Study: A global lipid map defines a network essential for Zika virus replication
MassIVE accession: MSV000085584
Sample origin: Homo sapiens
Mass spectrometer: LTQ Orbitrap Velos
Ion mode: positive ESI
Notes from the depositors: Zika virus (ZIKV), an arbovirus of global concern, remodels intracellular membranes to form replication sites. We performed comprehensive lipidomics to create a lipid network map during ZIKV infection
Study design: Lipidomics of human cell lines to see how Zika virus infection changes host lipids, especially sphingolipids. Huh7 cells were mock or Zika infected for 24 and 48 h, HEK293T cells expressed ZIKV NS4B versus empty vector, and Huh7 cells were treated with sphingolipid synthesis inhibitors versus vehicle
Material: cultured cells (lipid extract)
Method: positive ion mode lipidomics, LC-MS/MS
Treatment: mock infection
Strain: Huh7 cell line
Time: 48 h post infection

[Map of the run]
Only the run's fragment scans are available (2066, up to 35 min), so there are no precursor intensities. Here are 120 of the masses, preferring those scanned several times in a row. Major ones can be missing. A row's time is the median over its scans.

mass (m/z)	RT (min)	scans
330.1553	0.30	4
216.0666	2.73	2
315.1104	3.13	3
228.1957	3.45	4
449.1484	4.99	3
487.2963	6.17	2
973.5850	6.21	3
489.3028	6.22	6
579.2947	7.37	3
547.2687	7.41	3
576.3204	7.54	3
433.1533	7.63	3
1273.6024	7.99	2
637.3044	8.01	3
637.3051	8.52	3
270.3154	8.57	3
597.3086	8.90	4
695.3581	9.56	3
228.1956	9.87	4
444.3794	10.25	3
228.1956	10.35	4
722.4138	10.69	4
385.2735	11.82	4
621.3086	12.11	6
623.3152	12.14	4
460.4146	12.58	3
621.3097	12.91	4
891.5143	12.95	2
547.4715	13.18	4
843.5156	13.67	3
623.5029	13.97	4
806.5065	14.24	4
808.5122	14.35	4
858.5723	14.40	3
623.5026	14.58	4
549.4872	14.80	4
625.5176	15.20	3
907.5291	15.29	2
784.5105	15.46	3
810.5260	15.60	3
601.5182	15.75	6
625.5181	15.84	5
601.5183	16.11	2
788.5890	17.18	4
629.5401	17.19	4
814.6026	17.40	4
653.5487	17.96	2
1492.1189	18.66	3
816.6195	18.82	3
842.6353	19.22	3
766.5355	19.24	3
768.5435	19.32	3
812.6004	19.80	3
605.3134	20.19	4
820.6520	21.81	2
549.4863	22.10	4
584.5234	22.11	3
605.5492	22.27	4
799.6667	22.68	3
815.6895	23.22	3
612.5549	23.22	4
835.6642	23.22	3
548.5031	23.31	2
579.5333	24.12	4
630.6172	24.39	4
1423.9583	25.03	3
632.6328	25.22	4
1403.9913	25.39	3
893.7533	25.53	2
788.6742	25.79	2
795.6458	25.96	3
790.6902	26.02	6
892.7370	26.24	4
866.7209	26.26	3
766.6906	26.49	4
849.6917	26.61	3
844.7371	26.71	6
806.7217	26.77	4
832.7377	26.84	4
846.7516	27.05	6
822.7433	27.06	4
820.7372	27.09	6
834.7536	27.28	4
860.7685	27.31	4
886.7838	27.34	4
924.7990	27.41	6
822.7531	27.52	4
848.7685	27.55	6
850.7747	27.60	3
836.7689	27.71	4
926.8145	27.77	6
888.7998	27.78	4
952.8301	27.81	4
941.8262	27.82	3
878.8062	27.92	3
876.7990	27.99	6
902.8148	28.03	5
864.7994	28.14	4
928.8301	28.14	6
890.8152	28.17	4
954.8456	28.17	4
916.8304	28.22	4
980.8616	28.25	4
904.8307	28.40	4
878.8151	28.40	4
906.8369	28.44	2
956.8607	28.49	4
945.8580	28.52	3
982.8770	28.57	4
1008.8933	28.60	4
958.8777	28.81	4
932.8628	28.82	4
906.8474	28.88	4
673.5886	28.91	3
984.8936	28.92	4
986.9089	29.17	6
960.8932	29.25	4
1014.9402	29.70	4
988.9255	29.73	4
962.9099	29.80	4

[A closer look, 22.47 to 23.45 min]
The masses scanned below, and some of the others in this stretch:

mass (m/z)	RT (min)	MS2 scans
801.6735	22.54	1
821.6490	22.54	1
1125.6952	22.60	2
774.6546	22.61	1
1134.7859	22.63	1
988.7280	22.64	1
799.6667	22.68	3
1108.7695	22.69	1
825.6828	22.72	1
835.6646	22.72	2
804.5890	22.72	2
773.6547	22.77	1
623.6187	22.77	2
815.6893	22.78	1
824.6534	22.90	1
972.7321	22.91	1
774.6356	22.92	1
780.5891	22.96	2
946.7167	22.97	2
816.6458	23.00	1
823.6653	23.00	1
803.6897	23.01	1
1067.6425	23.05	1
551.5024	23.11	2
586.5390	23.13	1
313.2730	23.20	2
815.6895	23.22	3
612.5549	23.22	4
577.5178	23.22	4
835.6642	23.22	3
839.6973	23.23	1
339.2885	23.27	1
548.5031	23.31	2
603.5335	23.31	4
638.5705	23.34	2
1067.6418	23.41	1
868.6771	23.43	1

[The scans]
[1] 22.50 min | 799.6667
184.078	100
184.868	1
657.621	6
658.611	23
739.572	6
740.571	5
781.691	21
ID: Composition C46H92N2O6P+; not identified further.

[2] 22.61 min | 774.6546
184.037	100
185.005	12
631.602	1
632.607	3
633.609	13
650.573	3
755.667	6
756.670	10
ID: Tentatively the lipid PE-Cer 42:0;O3 (C44H91N2O7P, [M+H-H2O]+). What was isolated is the M+1 isotope of that ion.

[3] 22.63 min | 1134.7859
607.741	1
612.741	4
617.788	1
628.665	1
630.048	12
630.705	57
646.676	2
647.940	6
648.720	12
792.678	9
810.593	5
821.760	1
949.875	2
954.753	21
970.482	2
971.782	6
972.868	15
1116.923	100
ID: Best ion formula, uncertain: C60H112NO18+. A better scan would help confirm this.

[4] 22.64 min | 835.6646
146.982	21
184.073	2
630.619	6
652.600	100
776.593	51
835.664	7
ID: [M+Na]+ of SM 42:2;O2, C47H93N2O6P.
Annotated peaks: 146.982 = C2H5NaO4P+; 630.619 = C42H80NO2+; 776.593 = C44H84NNaO6P+ (C3H9N lost); 835.664 = precursor

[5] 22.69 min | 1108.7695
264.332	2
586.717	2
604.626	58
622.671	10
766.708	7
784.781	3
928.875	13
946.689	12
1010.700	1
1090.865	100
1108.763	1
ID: Best ion formula, uncertain: C58H110NO18+. A better scan would help confirm this. Some main peaks are unassigned, so the spectrum may be mixed.

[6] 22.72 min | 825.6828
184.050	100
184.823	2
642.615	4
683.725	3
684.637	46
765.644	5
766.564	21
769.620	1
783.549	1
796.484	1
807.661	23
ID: Tentatively the lipid SM 43:3;O2 (C48H93N2O6P, [M+H]+). A better scan would help confirm this.

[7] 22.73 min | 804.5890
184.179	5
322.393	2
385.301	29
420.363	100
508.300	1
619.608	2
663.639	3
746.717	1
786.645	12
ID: Tentatively the lipid PE 42:5 (C47H84NO8P, [M+H-H2O]+).
Annotated peaks: 420.363 = C30H46N+

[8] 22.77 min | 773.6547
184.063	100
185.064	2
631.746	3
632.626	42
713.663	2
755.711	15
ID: Best ion formula, uncertain: C44H90N2O6P+. A better scan would help confirm this.

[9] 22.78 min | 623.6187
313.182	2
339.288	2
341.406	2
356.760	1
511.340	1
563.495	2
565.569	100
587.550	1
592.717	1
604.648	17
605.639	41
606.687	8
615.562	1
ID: Likely inorganic or metal-containing ion.

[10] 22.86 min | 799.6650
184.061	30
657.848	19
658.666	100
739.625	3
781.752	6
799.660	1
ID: Best ion formula, uncertain: C46H92N2O6P+. A better scan would help confirm this.

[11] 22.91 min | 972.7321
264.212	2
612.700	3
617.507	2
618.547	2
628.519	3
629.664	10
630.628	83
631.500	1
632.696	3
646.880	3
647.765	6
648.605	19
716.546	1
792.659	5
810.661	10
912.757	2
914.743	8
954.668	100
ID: Best ion formula, uncertain: C54H102NO13+. A better scan would help confirm this.

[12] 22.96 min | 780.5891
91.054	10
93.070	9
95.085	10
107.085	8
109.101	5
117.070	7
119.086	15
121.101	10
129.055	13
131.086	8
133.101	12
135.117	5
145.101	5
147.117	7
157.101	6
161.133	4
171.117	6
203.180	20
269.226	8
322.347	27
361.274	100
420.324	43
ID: Composition C45H83NO7P+; not identified further. Class: Glycerophospholipids.
Annotated peaks: 91.054 = C7H7+; 93.070 = C7H9+; 95.085 = C7H11+; 107.085 = C8H11+; 109.101 = C8H13+; 117.070 = C9H9+; 119.086 = C9H11+; 121.101 = C9H13+; 129.055 = C6H9O3+; 131.086 = C10H11+; 133.101 = C10H13+; 135.117 = C10H15+; 145.101 = C11H13+; 147.117 = C11H15+; 157.101 = C12H13+; 161.133 = C12H17+; 171.117 = C13H15+; 203.180 = C15H23+; 269.226 = C20H29+; 322.347 = C22H44N+; 361.274 = C23H37O3+

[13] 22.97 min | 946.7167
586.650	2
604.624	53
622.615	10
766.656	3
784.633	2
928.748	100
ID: Composition C52H100NO13+; not identified further. A better scan would help confirm this. Some main peaks are unassigned, so the spectrum may be mixed.

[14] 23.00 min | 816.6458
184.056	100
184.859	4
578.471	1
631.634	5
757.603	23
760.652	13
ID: Best ion formula, uncertain: C46H91NO8P+.

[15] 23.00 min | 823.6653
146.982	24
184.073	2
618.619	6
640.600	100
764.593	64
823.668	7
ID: Ion C46H93N2NaO6P+, likely [M+Na]+ of C46H93N2O6P; structure open. Class: Sphingolipids.
Annotated peaks: 146.982 = C2H5NaO4P+; 618.619 = C41H80NO2+; 764.593 = C43H84NNaO6P+ (C3H9N lost); 823.668 = precursor

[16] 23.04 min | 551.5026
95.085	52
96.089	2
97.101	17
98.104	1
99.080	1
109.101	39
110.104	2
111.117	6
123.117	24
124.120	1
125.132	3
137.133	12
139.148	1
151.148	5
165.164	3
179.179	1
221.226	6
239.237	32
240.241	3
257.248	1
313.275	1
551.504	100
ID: Composition C35H67O4+; not identified further. Class: Glycerolipids.
Annotated peaks: 95.085 = C7H11+; 97.101 = C7H13+; 109.101 = C8H13+; 111.117 = C8H15+; 123.117 = C9H15+; 125.132 = C9H17+; 137.133 = C10H17+; 151.148 = C11H19+; 165.164 = C12H21+; 221.226 = C16H29+; 239.237 = C16H31O+; 551.504 = precursor

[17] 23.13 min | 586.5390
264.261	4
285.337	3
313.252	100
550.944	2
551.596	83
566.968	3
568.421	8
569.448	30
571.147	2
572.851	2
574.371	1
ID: Best ion formula, uncertain: C35H72NO5+. Some main peaks are unassigned, so the spectrum may be mixed.

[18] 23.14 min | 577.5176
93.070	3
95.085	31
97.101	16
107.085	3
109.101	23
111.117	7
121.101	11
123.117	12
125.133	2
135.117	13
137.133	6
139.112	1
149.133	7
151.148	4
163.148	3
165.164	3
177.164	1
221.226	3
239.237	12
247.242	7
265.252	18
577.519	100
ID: Composition C37H69O4+; not identified further. Class: Glycerolipids.
Annotated peaks: 93.070 = C7H9+; 95.085 = C7H11+; 97.101 = C7H13+; 107.085 = C8H11+; 109.101 = C8H13+; 111.117 = C8H15+; 121.101 = C9H13+; 123.117 = C9H15+; 125.133 = C9H17+; 135.117 = C10H15+; 137.133 = C10H17+; 149.133 = C11H17+; 151.148 = C11H19+; 163.148 = C12H19+; 165.164 = C12H21+; 177.164 = C13H21+; 221.226 = C16H29+; 239.237 = C16H31O+; 247.242 = C18H31+; 265.252 = C18H33O+; 577.519 = precursor

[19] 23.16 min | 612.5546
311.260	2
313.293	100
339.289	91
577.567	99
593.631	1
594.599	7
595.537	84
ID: Composition C37H74NO5+; not identified further. A better scan would help confirm this. Some main peaks are unassigned, so the spectrum may be mixed.

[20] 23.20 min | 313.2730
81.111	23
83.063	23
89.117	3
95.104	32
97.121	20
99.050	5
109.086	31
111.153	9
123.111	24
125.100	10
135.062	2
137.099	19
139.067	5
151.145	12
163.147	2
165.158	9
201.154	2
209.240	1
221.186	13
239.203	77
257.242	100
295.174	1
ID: Best ion formula, uncertain: C19H37O3+. A better scan would help confirm this. Some main peaks are unassigned, so the spectrum may be mixed.

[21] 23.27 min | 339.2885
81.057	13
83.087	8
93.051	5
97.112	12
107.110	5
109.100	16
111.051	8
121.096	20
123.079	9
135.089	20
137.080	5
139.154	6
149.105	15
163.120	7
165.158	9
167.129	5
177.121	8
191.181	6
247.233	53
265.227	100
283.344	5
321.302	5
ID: Composition C21H39O3+; not identified further. A better scan would help confirm this. Some main peaks are unassigned, so the spectrum may be mixed.

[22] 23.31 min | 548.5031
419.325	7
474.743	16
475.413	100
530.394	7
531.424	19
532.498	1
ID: Likely Irganox 1076, CCCCCCCCCCCCCCCCCCOC(=O)CCc1cc(C(C)(C)C)c(O)c(C(C)(C)C)c1 or a close isomer (C35H62O3, [M+NH4]+). Class: Fatty Acyls. A better scan would help confirm this.
Annotated peaks: 475.413 = C31H55O3+ (C4H11N lost)

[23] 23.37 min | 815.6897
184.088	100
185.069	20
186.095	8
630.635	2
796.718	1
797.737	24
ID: Tentatively the lipid SM 42:2;O2 (C47H93N2O6P, [M+H]+). What was isolated is the M+2 isotope of that ion.

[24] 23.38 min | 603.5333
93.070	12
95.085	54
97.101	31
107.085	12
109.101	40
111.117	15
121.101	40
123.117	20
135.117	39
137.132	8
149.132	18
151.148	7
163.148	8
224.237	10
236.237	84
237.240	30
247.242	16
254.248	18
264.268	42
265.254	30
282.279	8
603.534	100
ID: Composition C39H71O4+; not identified further. Class: Glycerolipids.
Annotated peaks: 93.070 = C7H9+; 95.085 = C7H11+; 97.101 = C7H13+; 107.085 = C8H11+; 109.101 = C8H13+; 111.117 = C8H15+; 121.101 = C9H13+; 123.117 = C9H15+; 135.117 = C10H15+; 137.132 = C10H17+; 149.132 = C11H17+; 151.148 = C11H19+; 163.148 = C12H19+; 247.242 = C18H31+; 603.534 = precursor

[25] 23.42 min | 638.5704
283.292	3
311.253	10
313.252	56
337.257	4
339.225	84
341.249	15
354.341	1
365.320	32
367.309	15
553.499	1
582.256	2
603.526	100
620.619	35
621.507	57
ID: Best ion formula, uncertain: C39H76NO5+.

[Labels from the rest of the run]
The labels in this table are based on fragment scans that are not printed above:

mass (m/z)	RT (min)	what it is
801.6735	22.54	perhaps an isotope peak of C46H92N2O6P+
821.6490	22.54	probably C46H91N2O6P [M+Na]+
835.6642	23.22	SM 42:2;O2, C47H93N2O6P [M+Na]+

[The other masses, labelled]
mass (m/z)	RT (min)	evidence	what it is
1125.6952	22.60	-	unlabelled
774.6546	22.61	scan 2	perhaps an isotope peak of C44H90N2O6P+
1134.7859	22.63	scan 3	tentatively C60H112NO18+
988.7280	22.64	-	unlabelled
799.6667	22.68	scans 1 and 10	probably C46H92N2O6P+
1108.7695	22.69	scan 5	tentatively C58H110NO18+ (the spectrum may be mixed)
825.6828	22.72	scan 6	tentatively SM 43:3;O2, C48H93N2O6P [M+H]+
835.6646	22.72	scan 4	SM 42:2;O2, C47H93N2O6P [M+Na]+
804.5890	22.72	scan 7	tentatively PE 42:5, C47H84NO8P [M+H-H2O]+
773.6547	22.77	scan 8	tentatively C44H90N2O6P+
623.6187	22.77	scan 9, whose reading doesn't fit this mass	unlabelled
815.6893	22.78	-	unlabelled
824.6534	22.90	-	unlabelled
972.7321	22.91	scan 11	tentatively C54H102NO13+
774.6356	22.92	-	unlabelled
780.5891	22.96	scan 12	C45H83NO7P+
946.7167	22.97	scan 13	probably C52H100NO13+ (the spectrum may be mixed)
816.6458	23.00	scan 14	tentatively C46H91NO8P+
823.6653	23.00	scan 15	probably C46H93N2O6P [M+Na]+
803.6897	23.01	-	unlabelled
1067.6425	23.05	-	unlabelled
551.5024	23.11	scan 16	C35H67O4+
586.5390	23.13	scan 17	tentatively C35H72NO5+ (the spectrum may be mixed)
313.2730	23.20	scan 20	tentatively C19H37O3+ (the spectrum may be mixed)
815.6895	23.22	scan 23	perhaps an isotope peak of C47H94N2O6P+
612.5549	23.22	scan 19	probably C37H74NO5+ (the spectrum may be mixed)
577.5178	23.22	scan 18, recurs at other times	C37H69O4+ (perhaps background, or a peak's tail)
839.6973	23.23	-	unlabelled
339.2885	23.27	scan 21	probably C21H39O3+ (the spectrum may be mixed)
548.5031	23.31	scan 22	likely Irganox 1076 or an isomer, C35H62O3 [M+NH4]+, usually a lab contaminant
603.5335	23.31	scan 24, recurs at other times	C39H71O4+ (perhaps background, or a peak's tail)
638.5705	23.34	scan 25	tentatively C39H76NO5+
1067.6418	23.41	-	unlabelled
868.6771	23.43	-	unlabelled